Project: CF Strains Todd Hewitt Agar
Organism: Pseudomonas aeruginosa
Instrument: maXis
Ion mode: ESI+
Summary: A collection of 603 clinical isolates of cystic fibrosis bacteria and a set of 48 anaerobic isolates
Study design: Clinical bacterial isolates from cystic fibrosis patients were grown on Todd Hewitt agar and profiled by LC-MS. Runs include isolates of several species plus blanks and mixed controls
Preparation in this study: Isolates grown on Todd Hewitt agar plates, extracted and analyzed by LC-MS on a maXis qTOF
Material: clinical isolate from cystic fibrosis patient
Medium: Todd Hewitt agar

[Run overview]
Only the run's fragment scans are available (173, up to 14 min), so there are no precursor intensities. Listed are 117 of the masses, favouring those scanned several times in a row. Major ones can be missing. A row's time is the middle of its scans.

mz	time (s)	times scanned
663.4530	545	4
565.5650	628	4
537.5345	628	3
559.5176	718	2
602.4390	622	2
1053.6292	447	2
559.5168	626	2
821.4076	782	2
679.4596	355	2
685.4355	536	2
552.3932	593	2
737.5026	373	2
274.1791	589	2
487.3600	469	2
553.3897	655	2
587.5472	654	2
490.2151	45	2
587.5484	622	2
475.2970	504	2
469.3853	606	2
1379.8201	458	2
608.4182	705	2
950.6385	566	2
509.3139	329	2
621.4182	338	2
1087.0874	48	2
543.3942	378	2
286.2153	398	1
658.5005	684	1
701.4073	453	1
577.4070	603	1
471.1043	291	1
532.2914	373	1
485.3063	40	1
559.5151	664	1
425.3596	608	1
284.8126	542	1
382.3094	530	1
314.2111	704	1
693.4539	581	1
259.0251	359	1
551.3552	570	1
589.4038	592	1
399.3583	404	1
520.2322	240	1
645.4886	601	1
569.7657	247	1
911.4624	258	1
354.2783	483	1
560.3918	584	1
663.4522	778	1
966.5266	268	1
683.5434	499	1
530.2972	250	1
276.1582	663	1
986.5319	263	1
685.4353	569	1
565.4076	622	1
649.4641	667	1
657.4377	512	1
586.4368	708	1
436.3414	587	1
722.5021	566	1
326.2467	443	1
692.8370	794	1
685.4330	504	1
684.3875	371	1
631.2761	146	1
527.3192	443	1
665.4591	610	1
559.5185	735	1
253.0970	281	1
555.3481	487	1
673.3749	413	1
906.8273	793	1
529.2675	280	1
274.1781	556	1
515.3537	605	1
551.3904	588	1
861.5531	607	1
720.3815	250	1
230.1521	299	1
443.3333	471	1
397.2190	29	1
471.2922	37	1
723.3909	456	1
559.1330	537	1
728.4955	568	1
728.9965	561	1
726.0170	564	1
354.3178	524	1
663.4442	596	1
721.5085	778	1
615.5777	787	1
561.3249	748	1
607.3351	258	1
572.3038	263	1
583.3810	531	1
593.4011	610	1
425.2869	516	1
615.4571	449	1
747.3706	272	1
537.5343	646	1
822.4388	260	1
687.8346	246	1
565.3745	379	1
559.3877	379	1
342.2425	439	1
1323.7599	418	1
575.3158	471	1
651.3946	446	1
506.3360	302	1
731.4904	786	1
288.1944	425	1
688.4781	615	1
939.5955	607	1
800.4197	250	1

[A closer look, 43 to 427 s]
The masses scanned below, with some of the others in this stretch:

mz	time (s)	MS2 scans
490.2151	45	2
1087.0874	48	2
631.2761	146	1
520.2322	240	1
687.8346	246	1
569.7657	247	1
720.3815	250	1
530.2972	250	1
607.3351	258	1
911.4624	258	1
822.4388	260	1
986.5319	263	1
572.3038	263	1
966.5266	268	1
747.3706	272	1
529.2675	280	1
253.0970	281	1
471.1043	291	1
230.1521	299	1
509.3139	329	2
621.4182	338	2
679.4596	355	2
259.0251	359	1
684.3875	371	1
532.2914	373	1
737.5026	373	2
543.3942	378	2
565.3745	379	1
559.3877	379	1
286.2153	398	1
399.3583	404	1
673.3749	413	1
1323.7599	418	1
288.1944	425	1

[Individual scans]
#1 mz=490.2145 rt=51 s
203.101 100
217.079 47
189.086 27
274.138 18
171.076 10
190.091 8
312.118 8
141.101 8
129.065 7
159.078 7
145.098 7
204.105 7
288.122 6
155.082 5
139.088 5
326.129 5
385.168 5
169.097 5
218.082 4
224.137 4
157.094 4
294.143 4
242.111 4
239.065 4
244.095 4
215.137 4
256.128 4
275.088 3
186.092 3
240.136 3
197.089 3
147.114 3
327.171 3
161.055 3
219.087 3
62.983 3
Tentative composition C19H32N5O10+. Estimated probability 0.69.
Peak assignments:
- 129.065 = C5H9N2O2+
- 141.101 = C7H13N2O+
- 155.082 = C7H11N2O2+
- 169.097 = C8H13N2O2+
- 171.076 = C7H11N2O3+
- 189.086 = C7H13N2O4+
- 203.101 = C8H15N2O4+
- 274.138 = C11H20N3O5+
- 288.122 = C16H18NO4+
- 312.118 = C13H18N3O6+ loss of C6H14N2O4
- 326.129 = C9H20N5O8+ loss of C10H12O2

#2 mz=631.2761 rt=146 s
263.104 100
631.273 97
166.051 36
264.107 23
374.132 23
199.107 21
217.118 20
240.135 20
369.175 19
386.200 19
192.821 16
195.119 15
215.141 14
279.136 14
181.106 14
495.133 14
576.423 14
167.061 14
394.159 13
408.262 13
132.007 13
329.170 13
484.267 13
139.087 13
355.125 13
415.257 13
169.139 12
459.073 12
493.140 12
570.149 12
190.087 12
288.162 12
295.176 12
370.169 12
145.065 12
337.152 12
Likely formula C26H42N6O10S ([M+H]+, ion C26H43N6O10S+). Estimated probability 0.85. Likely class: Polypeptides. This scan alone may not settle the call.
Peak assignments:
- 139.087 = C7H11N2O+
- 145.065 = C10H9O+
- 166.051 = C8H8NO3+
- 181.106 = C7H17O5+
- 190.087 = C11H12NO2+
- 199.107 = C9H15N2O3+
- 288.162 = C14H26NO3S+
- 631.273 = C26H43N6O10S+ (precursor)
Structure candidates for C26H42N6O10S [M+H]+, most likely first:
- 0.19 CS(=O)CCC(NC(=O)C1CCCN1C(=O)C(CCC(=O)O)NC(=O)C(CCCCN)NC(=O)C1CCC(=O)N1)C(=O)O (in silico)
- 0.81 something else

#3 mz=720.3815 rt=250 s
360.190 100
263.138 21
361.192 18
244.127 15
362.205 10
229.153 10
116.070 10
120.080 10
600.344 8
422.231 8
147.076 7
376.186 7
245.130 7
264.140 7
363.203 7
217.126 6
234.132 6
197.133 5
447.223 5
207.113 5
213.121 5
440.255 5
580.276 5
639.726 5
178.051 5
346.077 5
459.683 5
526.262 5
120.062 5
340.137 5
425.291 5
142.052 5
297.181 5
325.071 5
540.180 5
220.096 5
Fragments with one fitting formula: 120.080 C8H10N+, 116.070 C5H10NO2+. Formula: undetermined. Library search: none.

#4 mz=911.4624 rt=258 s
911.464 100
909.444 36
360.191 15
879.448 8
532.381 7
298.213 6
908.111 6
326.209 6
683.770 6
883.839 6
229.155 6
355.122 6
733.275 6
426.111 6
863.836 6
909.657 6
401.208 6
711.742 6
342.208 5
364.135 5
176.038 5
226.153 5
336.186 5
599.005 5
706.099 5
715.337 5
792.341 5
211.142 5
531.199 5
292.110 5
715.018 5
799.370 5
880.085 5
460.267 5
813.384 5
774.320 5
Likely formula C46H64N8O10 ([M+Na]+, ion C46H64N8NaO10+). Estimated probability 0.90. Likely class: Carboxylic acids and derivatives. This ion alone may not settle the call.
Peak assignments:
- 792.341 = C43H51N3NaO10+ loss of C3H13N5
- 911.464 = C46H64N8NaO10+ (precursor)

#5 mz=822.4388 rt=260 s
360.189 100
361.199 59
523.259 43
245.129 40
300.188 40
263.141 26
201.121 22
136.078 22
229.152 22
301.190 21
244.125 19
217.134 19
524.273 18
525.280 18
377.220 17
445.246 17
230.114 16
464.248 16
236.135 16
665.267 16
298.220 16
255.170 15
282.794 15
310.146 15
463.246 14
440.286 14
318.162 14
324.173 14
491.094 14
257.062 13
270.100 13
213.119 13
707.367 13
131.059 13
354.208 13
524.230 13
Likely formula C42H59N7O10 ([M+H]+, ion C42H60N7O10+). This scan alone may not settle the call. Estimated probability 0.79.
Peak assignments:
- 131.059 = C8H7N2+
- 213.119 = C5H17N4O5+
- 217.134 = C13H17N2O+
- 236.135 = C7H18N5O4+
- 244.125 = C5H18N5O6+
- 245.129 = C14H17N2O2+
- 255.170 = C13H23N2O3+
- 263.141 = C19H19O+
- 298.220 = C9H28N7O4+
- 300.188 = C9H26N5O6+
- 301.190 = C18H25N2O2+
- 318.162 = C8H24N5O8+
- 377.220 = C24H29N2O2+
- 491.094 = C26H19O10+
- 707.367 = C38H51N4O9+ loss of C4H9N3O
Structure candidates for C42H59N7O10 [M+H]+, most likely first:
- 0.08 CC(C)CC(NC(=O)C(N)CO)C(=O)NC(C(=O)NC(Cc1ccc(O)cc1)C(=O)N1CCCC1C(=O)NC(Cc1ccccc1)C(=O)N1CCCC1C(=O)O)C(C)C (in silico)
- 0.03 CCC(C)C(NC(=O)C(N)CO)C(=O)NC(C(=O)NC(Cc1ccc(O)cc1)C(=O)N1CCCC1C(=O)NC(Cc1ccccc1)C(=O)N1CCCC1C(=O)O)C(C)C (in silico)
- 0.89 something else

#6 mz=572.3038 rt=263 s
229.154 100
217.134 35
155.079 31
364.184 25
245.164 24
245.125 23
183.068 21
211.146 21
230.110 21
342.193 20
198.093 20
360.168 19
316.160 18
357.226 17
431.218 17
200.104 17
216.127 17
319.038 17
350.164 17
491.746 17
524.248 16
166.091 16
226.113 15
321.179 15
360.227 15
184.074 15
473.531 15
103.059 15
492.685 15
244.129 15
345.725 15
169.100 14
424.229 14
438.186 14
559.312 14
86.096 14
Fragments with one fitting formula: 86.096 C5H12N+. Formula: undetermined. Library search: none.

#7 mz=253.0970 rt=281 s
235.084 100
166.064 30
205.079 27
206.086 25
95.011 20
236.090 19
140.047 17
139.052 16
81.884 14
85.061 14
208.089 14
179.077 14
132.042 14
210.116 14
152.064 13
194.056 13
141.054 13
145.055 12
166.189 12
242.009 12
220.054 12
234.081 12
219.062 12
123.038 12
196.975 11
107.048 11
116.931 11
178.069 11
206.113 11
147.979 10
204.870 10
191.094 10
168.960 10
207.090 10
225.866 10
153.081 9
Likely formula C15H12N2O2 ([M+H]+, ion C15H13N2O2+). Much of the strong signal is not assigned to this ion.

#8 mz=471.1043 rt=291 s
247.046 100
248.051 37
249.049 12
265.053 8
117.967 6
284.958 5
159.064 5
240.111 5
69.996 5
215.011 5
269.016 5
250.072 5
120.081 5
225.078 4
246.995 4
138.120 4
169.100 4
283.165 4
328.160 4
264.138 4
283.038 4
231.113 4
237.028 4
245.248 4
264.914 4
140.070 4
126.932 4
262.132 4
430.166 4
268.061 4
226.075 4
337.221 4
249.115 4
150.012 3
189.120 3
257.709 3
Candidate ion formulas, none certain: C14H25N4O10P2+, score 0.25. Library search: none.

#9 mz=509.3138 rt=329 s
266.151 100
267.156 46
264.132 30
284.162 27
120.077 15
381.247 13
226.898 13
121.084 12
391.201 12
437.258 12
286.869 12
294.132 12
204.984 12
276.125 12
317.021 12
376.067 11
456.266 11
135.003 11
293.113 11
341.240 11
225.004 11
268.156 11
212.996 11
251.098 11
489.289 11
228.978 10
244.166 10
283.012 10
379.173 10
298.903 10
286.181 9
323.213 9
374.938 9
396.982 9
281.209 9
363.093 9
Tentative composition C32H42N2NaO2+. This scan alone may not settle the call.

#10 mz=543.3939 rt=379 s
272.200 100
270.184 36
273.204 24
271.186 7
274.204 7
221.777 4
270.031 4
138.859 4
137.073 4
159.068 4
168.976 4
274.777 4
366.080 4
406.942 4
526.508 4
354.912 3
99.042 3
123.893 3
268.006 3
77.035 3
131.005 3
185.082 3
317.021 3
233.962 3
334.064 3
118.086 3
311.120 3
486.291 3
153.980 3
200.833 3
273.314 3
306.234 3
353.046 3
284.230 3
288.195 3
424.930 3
Tentative composition C36H51N2O2+. Estimated probability 0.82.
Peak assignments:
- 270.184 = C18H24NO+
- 272.200 = C18H26NO+

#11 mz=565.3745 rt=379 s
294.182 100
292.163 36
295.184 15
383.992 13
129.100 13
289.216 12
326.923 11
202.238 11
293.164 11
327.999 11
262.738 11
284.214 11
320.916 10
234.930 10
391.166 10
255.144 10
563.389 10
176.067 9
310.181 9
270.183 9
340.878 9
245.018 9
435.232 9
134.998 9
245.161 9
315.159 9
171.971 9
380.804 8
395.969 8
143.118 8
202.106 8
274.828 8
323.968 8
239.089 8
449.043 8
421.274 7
Tentative composition C36H50N2NaO2+. This ion alone may not settle the call. Much of the strong signal is not assigned to this ion.

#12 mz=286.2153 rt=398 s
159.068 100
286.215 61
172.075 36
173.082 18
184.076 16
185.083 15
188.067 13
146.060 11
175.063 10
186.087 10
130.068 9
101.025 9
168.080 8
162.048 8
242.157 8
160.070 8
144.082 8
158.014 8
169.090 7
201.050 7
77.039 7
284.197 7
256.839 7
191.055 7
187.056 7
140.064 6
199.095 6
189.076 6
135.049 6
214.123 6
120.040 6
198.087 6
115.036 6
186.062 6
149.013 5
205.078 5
Tentative composition C19H28NO+. Estimated probability 0.58. Likely class: Quinolines and derivatives.
Peak assignments:
- 77.039 = C6H5+
- 146.060 = C9H8NO+ loss of C10H20
- 172.075 = C11H10NO+ loss of C8H18
- 214.123 = C14H16NO+ loss of C5H12
- 286.215 = C19H28NO+ (precursor)
Structure candidates for C19H27NO [M+H]+, most likely first:
- 0.20 2-Decyl-1H-quinolin-4-one, CCCCCCCCCCc1cc(=O)c2ccccc2[nH]1
- 0.80 something else

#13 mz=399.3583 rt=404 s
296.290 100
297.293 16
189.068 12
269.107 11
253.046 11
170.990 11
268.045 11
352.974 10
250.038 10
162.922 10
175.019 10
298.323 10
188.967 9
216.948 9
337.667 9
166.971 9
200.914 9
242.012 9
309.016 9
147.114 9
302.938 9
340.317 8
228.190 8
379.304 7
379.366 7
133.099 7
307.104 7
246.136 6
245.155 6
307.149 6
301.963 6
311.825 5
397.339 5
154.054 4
Likely formula C23H46N2O3 ([M+H]+, ion C23H47N2O3+). Much of the strong signal is not assigned to this ion.

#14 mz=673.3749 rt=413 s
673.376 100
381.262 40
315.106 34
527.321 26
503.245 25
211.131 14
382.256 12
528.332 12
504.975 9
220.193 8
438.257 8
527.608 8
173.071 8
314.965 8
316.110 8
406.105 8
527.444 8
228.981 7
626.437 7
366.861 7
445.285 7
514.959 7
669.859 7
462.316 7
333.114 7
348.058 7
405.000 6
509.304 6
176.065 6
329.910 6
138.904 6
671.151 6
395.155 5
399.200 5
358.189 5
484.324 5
Tentative composition C32H58NaO13+. Estimated probability 0.58.
Peak assignments:
- 395.155 = C16H27O11+
- 509.304 = C26H46NaO8+ loss of C6H12O5
Structure candidates for C32H58O13 [M+Na]+, most likely first:
- 0.38 Rha-Rha-C10-C10, CCCCCCCC(CC(=O)O)OC(=O)CC(CCCCCCC)OC1OC(C)C(O)C(O)C1OC1OC(C)C(O)C(O)C1O
- 0.05 CCCCCCCC(CC(=O)O)OC(=O)CC(CCCCCCC)OC1OC(C)C(O)C(OC2OC(C)C(O)C(O)C2O)C1O
- 0.04 CCCCCC(C)C(CC(=O)O)OC(=O)CC(OC1OC(C)C(O)C(O)C1OC1OC(C)C(O)C(O)C1O)C(C)CCCCC
- 0.53 something else

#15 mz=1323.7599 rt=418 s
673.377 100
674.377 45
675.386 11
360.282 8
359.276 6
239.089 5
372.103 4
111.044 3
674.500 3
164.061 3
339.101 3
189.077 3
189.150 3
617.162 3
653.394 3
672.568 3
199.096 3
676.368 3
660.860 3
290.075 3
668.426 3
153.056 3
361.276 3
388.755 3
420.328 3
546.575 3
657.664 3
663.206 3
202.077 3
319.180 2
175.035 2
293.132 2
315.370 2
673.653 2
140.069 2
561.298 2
The ion is C64H116NaO26+. This ion alone may not settle the call. Much of the strong signal is not assigned to this ion.

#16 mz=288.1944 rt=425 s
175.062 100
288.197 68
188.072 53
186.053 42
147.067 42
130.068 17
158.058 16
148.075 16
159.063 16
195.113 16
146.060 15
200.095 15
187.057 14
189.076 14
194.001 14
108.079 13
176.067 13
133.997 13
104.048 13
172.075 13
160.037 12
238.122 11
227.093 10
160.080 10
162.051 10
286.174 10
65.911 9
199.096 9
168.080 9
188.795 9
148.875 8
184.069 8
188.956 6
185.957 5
Tentative composition C18H26NO2+.

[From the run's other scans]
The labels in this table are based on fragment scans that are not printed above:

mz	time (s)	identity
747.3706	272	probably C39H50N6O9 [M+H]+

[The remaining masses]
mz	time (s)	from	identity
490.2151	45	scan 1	tentatively C19H32N5O10+
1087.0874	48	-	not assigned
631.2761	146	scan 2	probably C26H42N6O10S [M+H]+
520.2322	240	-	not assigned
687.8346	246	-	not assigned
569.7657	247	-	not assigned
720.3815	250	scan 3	not assigned
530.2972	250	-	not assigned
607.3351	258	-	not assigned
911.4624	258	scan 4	probably C46H64N8O10 [M+Na]+
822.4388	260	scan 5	probably C42H59N7O10 [M+H]+
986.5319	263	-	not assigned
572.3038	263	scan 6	not assigned
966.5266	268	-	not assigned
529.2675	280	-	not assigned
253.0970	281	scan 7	probably C15H12N2O2 [M+H]+ (the spectrum may be mixed)
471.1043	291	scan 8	not assigned
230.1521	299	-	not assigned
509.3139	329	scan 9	tentatively C32H42N2NaO2+
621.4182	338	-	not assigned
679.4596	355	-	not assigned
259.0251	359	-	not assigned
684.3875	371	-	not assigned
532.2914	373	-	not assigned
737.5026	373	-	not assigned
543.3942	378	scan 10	tentatively C36H51N2O2+
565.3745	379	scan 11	tentatively C36H50N2NaO2+ (the spectrum may be mixed)
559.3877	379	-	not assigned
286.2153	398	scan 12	tentatively C19H28NO+
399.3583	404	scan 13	probably C23H46N2O3 [M+H]+ (the spectrum may be mixed)
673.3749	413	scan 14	tentatively C32H58NaO13+
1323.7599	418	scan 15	probably C64H116NaO26+ (the spectrum may be mixed)
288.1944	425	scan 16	tentatively C18H26NO2+